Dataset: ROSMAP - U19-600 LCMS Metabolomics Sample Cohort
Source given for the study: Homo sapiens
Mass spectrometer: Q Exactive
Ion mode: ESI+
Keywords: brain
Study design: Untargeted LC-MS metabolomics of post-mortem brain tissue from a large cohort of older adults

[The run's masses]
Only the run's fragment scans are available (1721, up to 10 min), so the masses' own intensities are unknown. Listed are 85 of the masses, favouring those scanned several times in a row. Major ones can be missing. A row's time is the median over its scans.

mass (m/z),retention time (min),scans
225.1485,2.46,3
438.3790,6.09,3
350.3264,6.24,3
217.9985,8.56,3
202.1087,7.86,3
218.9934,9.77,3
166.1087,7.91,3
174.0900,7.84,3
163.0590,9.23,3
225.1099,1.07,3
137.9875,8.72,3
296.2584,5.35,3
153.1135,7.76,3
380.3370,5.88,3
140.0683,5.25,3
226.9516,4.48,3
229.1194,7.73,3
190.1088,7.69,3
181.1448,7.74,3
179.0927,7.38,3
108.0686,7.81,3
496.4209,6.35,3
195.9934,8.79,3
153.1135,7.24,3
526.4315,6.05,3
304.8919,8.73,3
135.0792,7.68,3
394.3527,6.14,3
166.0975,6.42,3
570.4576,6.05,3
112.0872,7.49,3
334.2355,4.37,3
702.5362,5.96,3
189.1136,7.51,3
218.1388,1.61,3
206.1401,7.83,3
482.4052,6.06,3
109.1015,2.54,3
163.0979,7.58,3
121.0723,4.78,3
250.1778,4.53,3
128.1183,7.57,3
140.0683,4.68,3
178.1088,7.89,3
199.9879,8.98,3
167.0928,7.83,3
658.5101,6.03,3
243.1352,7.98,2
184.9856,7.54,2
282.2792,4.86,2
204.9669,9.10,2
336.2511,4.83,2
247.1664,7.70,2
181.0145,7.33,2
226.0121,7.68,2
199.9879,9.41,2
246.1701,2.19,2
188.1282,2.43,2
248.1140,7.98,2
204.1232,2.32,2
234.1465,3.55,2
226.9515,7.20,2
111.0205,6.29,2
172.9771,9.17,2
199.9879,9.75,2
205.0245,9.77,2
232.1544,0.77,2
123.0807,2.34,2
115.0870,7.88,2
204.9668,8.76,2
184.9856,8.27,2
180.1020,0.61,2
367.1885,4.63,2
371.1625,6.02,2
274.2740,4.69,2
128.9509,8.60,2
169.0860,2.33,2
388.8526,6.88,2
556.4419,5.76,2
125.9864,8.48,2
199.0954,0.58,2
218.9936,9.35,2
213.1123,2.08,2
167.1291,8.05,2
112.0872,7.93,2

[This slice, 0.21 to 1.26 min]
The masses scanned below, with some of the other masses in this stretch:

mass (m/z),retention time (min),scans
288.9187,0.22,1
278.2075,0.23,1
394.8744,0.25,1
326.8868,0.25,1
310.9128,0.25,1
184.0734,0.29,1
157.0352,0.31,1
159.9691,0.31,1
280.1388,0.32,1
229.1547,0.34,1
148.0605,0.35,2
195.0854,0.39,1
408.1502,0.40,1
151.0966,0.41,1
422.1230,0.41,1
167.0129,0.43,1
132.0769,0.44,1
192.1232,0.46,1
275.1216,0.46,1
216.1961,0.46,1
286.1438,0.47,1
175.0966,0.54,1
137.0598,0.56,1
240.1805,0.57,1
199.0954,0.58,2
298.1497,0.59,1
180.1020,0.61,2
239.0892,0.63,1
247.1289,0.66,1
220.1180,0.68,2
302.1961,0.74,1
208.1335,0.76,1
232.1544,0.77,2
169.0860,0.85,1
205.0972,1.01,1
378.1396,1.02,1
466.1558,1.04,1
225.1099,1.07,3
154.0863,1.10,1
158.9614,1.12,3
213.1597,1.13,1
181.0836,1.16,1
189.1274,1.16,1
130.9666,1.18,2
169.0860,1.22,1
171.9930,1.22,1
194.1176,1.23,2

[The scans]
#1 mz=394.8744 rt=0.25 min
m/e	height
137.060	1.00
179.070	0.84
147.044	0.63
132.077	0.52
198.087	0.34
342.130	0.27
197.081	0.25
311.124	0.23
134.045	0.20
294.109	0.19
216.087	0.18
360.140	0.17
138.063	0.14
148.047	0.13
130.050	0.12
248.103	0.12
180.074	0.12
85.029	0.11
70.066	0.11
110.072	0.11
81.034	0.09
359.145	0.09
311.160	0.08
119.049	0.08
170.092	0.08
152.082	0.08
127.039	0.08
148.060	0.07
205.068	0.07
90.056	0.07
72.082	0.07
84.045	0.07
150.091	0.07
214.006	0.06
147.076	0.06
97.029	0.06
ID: Low-mass fragments fit 170.092 C7H12N3O2+, 152.082 C7H10N3O+, 150.091 C9H12NO+, 147.076 C5H11N2O3+, 130.050 C5H8NO3+, 127.039 C6H7O3+, 110.072 C5H8N3+, 97.029 C5H5O2+, 85.029 C4H5O2+, 84.045 C4H6NO+, 81.034 C5H5O+. Formula: undetermined. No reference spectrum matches.

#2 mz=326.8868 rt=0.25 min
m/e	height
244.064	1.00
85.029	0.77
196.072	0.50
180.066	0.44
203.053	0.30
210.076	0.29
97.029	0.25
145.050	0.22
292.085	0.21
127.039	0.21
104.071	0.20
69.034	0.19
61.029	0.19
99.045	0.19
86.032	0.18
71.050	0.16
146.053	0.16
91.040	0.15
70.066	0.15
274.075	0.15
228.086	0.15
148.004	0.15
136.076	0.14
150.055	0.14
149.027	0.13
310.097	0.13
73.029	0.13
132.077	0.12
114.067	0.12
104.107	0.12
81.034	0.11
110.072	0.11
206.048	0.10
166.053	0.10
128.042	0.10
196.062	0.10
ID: Low-mass fragments fit 114.067 C4H8N3O+, 110.072 C5H8N3+, 104.107 C5H14NO+, 104.071 C4H10NO2+, 99.045 C5H7O2+, 97.029 C5H5O2+, 91.040 C3H7O3+, 85.029 C4H5O2+. Formula: undetermined. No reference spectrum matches.

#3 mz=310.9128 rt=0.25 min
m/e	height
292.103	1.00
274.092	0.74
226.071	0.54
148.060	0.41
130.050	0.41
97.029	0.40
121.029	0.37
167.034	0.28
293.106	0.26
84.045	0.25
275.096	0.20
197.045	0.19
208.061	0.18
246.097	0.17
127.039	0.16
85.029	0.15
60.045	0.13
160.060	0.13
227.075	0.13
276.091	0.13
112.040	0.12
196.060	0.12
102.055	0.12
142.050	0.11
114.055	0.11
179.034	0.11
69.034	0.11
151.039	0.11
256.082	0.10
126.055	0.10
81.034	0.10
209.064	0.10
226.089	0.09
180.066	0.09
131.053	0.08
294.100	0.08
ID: Low-mass fragments fit 102.055 C4H8NO2+, 97.029 C5H5O2+, 85.029 C4H5O2+, 84.045 C4H6NO+, 81.034 C5H5O+. Often a marker: 84.045 (glutamate or glutamine fragment); isomers are possible. Formula: undetermined. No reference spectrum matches.

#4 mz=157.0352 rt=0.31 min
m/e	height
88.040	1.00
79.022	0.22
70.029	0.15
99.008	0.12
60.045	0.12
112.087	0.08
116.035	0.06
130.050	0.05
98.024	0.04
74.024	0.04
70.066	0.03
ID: Low-mass fragments fit 88.040 C3H6NO2+. Formula: undetermined. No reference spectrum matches.

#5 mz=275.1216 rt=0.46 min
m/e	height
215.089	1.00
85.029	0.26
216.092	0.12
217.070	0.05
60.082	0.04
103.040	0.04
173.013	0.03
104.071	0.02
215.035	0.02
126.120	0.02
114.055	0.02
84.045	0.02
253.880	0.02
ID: Formula candidates: C15H19N2OS+, score 0.13. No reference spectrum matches.

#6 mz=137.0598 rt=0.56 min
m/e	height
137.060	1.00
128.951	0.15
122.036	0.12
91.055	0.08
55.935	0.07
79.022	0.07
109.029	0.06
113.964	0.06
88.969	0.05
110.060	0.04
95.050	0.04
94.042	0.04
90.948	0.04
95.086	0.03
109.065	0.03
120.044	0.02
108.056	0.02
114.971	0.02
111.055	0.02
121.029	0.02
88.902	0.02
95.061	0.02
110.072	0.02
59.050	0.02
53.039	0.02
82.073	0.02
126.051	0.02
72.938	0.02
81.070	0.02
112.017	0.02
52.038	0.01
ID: C8H9O2+; most likely C8H8O2 as [M+H]+. No structure assigned.

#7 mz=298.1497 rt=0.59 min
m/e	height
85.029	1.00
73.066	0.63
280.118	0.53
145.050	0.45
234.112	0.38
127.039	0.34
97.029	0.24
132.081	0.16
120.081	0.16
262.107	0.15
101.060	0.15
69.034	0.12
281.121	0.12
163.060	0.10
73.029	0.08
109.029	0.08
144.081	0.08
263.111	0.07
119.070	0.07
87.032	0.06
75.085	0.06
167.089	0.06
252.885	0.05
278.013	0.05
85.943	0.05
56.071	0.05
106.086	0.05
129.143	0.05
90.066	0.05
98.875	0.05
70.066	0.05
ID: Low-mass fragments fit 119.070 C5H11O3+, 101.060 C5H9O2+, 97.029 C5H5O2+, 85.029 C4H5O2+. Formula: undetermined. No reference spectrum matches.

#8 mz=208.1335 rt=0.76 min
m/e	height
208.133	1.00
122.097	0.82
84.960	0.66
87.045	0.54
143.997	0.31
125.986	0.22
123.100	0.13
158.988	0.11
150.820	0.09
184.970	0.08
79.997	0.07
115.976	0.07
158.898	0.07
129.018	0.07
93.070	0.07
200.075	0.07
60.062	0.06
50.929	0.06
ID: Ion formula C12H18NO2+; adduct and structure open. A better scan would help confirm this.

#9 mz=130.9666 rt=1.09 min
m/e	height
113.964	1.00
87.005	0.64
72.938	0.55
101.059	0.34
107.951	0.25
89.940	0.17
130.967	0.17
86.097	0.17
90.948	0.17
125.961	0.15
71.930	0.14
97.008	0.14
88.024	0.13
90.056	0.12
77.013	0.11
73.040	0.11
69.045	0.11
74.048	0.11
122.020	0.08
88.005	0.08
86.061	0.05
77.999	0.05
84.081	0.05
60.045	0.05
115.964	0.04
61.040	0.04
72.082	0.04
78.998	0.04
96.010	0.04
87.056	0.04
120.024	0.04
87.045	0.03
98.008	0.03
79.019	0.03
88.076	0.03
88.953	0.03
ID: Reads as iron adduct ion (FeC2H5NO2+). (p = 0.97)

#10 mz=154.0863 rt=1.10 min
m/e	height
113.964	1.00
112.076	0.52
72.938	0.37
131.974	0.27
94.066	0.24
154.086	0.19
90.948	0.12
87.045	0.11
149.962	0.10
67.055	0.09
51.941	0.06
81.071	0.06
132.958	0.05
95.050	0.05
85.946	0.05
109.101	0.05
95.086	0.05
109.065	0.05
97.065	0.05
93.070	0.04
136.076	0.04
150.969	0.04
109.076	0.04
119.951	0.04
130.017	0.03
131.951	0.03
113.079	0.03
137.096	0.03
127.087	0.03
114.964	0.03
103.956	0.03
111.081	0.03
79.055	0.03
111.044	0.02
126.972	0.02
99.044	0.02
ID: Best ion formula, uncertain: C8H12NO2+. Much of the strong signal is not assigned to this ion.

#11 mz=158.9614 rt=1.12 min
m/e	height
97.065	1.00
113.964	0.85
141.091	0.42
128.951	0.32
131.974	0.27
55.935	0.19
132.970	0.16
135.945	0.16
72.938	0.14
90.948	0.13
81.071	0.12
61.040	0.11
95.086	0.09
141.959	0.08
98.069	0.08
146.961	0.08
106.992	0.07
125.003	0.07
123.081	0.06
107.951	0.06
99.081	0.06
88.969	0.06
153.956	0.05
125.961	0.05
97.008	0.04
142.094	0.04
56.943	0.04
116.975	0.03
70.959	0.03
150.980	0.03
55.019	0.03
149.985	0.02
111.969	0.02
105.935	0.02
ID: Likely salt cluster ion. (p = 0.80)

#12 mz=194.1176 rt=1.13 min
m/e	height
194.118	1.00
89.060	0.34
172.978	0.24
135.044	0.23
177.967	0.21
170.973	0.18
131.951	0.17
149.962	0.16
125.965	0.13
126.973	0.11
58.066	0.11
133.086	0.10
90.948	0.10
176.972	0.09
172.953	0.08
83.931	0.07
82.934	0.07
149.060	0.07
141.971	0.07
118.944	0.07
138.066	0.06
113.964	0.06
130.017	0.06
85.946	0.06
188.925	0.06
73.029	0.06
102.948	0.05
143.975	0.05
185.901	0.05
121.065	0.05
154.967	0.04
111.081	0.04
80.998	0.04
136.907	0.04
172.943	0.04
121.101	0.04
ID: Ion formula C11H16NO2+; adduct and structure open. A better scan would help confirm this.

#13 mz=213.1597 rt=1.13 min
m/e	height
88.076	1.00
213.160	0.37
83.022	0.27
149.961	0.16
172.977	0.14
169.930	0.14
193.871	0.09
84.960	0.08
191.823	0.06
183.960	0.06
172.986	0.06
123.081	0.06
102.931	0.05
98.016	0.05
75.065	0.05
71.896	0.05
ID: [M+H]+ of C11H20N2O2; best candidate, uncertain: N-cyclohexylmorpholine-4-carboxamide, O=C(NC1CCCCC1)N1CCOCC1. A better scan would help confirm this. (p = 0.58).
Chance of each structure for C11H20N2O2 [M+H]+: N-cyclohexylmorpholine-4-carboxamide, O=C(NC1CCCCC1)N1CCOCC1: 58% | other: 42%
Peak assignments: m/z 88.076 C4H10NO+ (loss of C7H11NO) | m/z 123.081 C8H11O+ (loss of C3H10N2O) | m/z 213.160 C11H21N2O2+ precursor

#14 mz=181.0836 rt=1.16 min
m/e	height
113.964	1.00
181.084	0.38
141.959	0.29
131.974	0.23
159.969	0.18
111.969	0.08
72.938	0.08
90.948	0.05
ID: Ion formula C8H14NaO3+; adduct and structure open. This ion alone may not settle the call. Much of the strong signal is not assigned to this ion.

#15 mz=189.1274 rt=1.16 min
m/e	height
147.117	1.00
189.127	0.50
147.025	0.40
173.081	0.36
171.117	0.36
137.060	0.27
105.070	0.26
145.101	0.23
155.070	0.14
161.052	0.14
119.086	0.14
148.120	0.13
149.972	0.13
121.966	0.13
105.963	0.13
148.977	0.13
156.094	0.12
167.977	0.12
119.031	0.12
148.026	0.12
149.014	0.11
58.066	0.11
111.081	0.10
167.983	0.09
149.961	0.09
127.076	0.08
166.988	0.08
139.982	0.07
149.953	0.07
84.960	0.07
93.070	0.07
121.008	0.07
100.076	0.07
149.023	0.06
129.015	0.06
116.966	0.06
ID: Best ion formula, uncertain: C13H17O+.

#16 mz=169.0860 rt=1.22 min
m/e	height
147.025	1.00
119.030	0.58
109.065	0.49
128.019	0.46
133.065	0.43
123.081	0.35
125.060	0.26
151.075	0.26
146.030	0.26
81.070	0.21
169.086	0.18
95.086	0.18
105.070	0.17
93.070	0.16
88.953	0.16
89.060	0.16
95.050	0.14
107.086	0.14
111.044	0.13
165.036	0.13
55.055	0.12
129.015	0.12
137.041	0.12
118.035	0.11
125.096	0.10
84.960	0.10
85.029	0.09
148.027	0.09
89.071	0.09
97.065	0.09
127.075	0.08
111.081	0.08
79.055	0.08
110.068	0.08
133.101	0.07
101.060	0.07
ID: Best ion formula, uncertain: C9H13O3+. (p = 0.81).
Peak assignments: m/z 55.055 C4H7+ (loss of C5H6O3) | m/z 79.055 C6H7+ (loss of C3H6O3) | m/z 81.070 C6H9+ (loss of C3H4O3) | m/z 85.029 C4H5O2+ (loss of C5H8O) | m/z 89.060 C4H9O2+ (loss of C5H4O) | m/z 93.070 C7H9+ (loss of C2H4O3) | m/z 95.050 C6H7O+ (loss of C3H6O2) | m/z 95.086 C7H11+ (loss of C2H2O3) | m/z 97.065 C6H9O+ (loss of C3H4O2) | m/z 101.060 C5H9O2+ (loss of C4H4O) | m/z 105.070 C8H9+ (loss of CH2O2 + H2O) | m/z 107.086 C8H11+ (loss of CH2O3) | m/z 109.065 C7H9O+ (loss of C2H4O2) | m/z 111.044 C6H7O2+ (loss of C3H6O) | m/z 111.081 C7H11O+ (loss of C2H2O2) | m/z 123.081 C8H11O+ (loss of CH2O2) | m/z 125.060 C7H9O2+ (loss of C2H4O) | m/z 125.096 C8H13O+ (loss of CO2) | m/z 127.075 C7H11O2+ (loss of C2H2O) | m/z 133.065 C9H9O+ (loss of 2 H2O) | m/z 151.075 C9H11O2+ (loss of H2O) | m/z 169.086 C9H13O3+ precursor

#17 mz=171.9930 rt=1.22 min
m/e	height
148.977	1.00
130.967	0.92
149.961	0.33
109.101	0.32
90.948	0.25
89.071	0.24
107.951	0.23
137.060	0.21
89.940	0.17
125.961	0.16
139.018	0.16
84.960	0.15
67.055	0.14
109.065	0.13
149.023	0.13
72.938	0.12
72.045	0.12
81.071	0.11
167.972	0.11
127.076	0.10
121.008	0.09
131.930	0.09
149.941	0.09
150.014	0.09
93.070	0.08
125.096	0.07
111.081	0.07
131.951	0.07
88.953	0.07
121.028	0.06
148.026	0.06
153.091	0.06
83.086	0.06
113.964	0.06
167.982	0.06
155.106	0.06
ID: Likely inorganic or metal-containing ion. (p = 0.80)

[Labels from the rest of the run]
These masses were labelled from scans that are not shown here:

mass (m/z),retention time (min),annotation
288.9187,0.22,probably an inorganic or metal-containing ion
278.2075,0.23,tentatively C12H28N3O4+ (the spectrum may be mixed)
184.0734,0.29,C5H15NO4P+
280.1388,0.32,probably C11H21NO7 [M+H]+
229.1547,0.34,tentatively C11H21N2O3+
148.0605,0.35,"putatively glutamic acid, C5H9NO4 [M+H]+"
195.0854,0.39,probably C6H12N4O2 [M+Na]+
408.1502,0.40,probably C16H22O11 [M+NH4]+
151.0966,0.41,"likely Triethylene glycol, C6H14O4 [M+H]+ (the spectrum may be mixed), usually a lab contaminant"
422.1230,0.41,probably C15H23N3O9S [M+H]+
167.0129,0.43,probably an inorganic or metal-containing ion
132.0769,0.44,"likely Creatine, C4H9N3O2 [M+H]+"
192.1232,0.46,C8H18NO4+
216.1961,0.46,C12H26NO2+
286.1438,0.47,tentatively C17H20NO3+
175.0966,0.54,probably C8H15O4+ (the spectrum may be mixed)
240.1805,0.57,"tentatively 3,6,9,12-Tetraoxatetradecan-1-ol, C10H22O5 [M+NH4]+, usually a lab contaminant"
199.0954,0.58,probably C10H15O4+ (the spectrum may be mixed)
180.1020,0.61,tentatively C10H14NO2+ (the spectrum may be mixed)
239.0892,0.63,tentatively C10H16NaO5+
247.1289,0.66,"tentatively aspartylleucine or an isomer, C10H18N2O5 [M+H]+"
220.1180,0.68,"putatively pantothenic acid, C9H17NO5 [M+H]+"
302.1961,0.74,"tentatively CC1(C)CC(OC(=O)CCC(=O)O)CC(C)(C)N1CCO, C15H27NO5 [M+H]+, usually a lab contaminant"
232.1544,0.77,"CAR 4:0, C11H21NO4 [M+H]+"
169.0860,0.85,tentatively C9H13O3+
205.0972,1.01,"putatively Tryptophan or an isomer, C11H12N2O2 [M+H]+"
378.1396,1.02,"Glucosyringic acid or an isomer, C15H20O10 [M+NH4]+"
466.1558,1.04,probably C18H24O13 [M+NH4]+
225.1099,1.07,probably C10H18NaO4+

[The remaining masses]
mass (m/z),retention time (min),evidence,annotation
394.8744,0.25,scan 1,unknown
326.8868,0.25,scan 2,unknown
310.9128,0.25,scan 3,unknown
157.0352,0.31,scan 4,unknown
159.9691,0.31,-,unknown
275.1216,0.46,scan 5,unknown
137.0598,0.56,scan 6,probably C8H8O2 [M+H]+
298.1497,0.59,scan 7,unknown
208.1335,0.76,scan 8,probably C12H18NO2+
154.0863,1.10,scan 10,tentatively C8H12NO2+ (the spectrum may be mixed)
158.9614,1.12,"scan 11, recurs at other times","probably a salt cluster ion (perhaps background, or a peak's tail)"
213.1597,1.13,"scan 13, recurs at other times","tentatively N-cyclohexylmorpholine-4-carboxamide, C11H20N2O2 [M+H]+, usually a lab contaminant (perhaps background, or a peak's tail)"
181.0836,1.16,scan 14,probably C8H14NaO3+ (the spectrum may be mixed)
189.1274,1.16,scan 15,tentatively C13H17O+
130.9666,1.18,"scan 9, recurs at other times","probably an iron adduct ion (perhaps background, or a peak's tail)"
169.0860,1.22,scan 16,tentatively C9H13O3+
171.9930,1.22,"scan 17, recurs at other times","probably an inorganic or metal-containing ion (perhaps background, or a peak's tail)"
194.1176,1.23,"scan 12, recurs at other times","probably C11H16NO2+ (perhaps background, or a peak's tail)"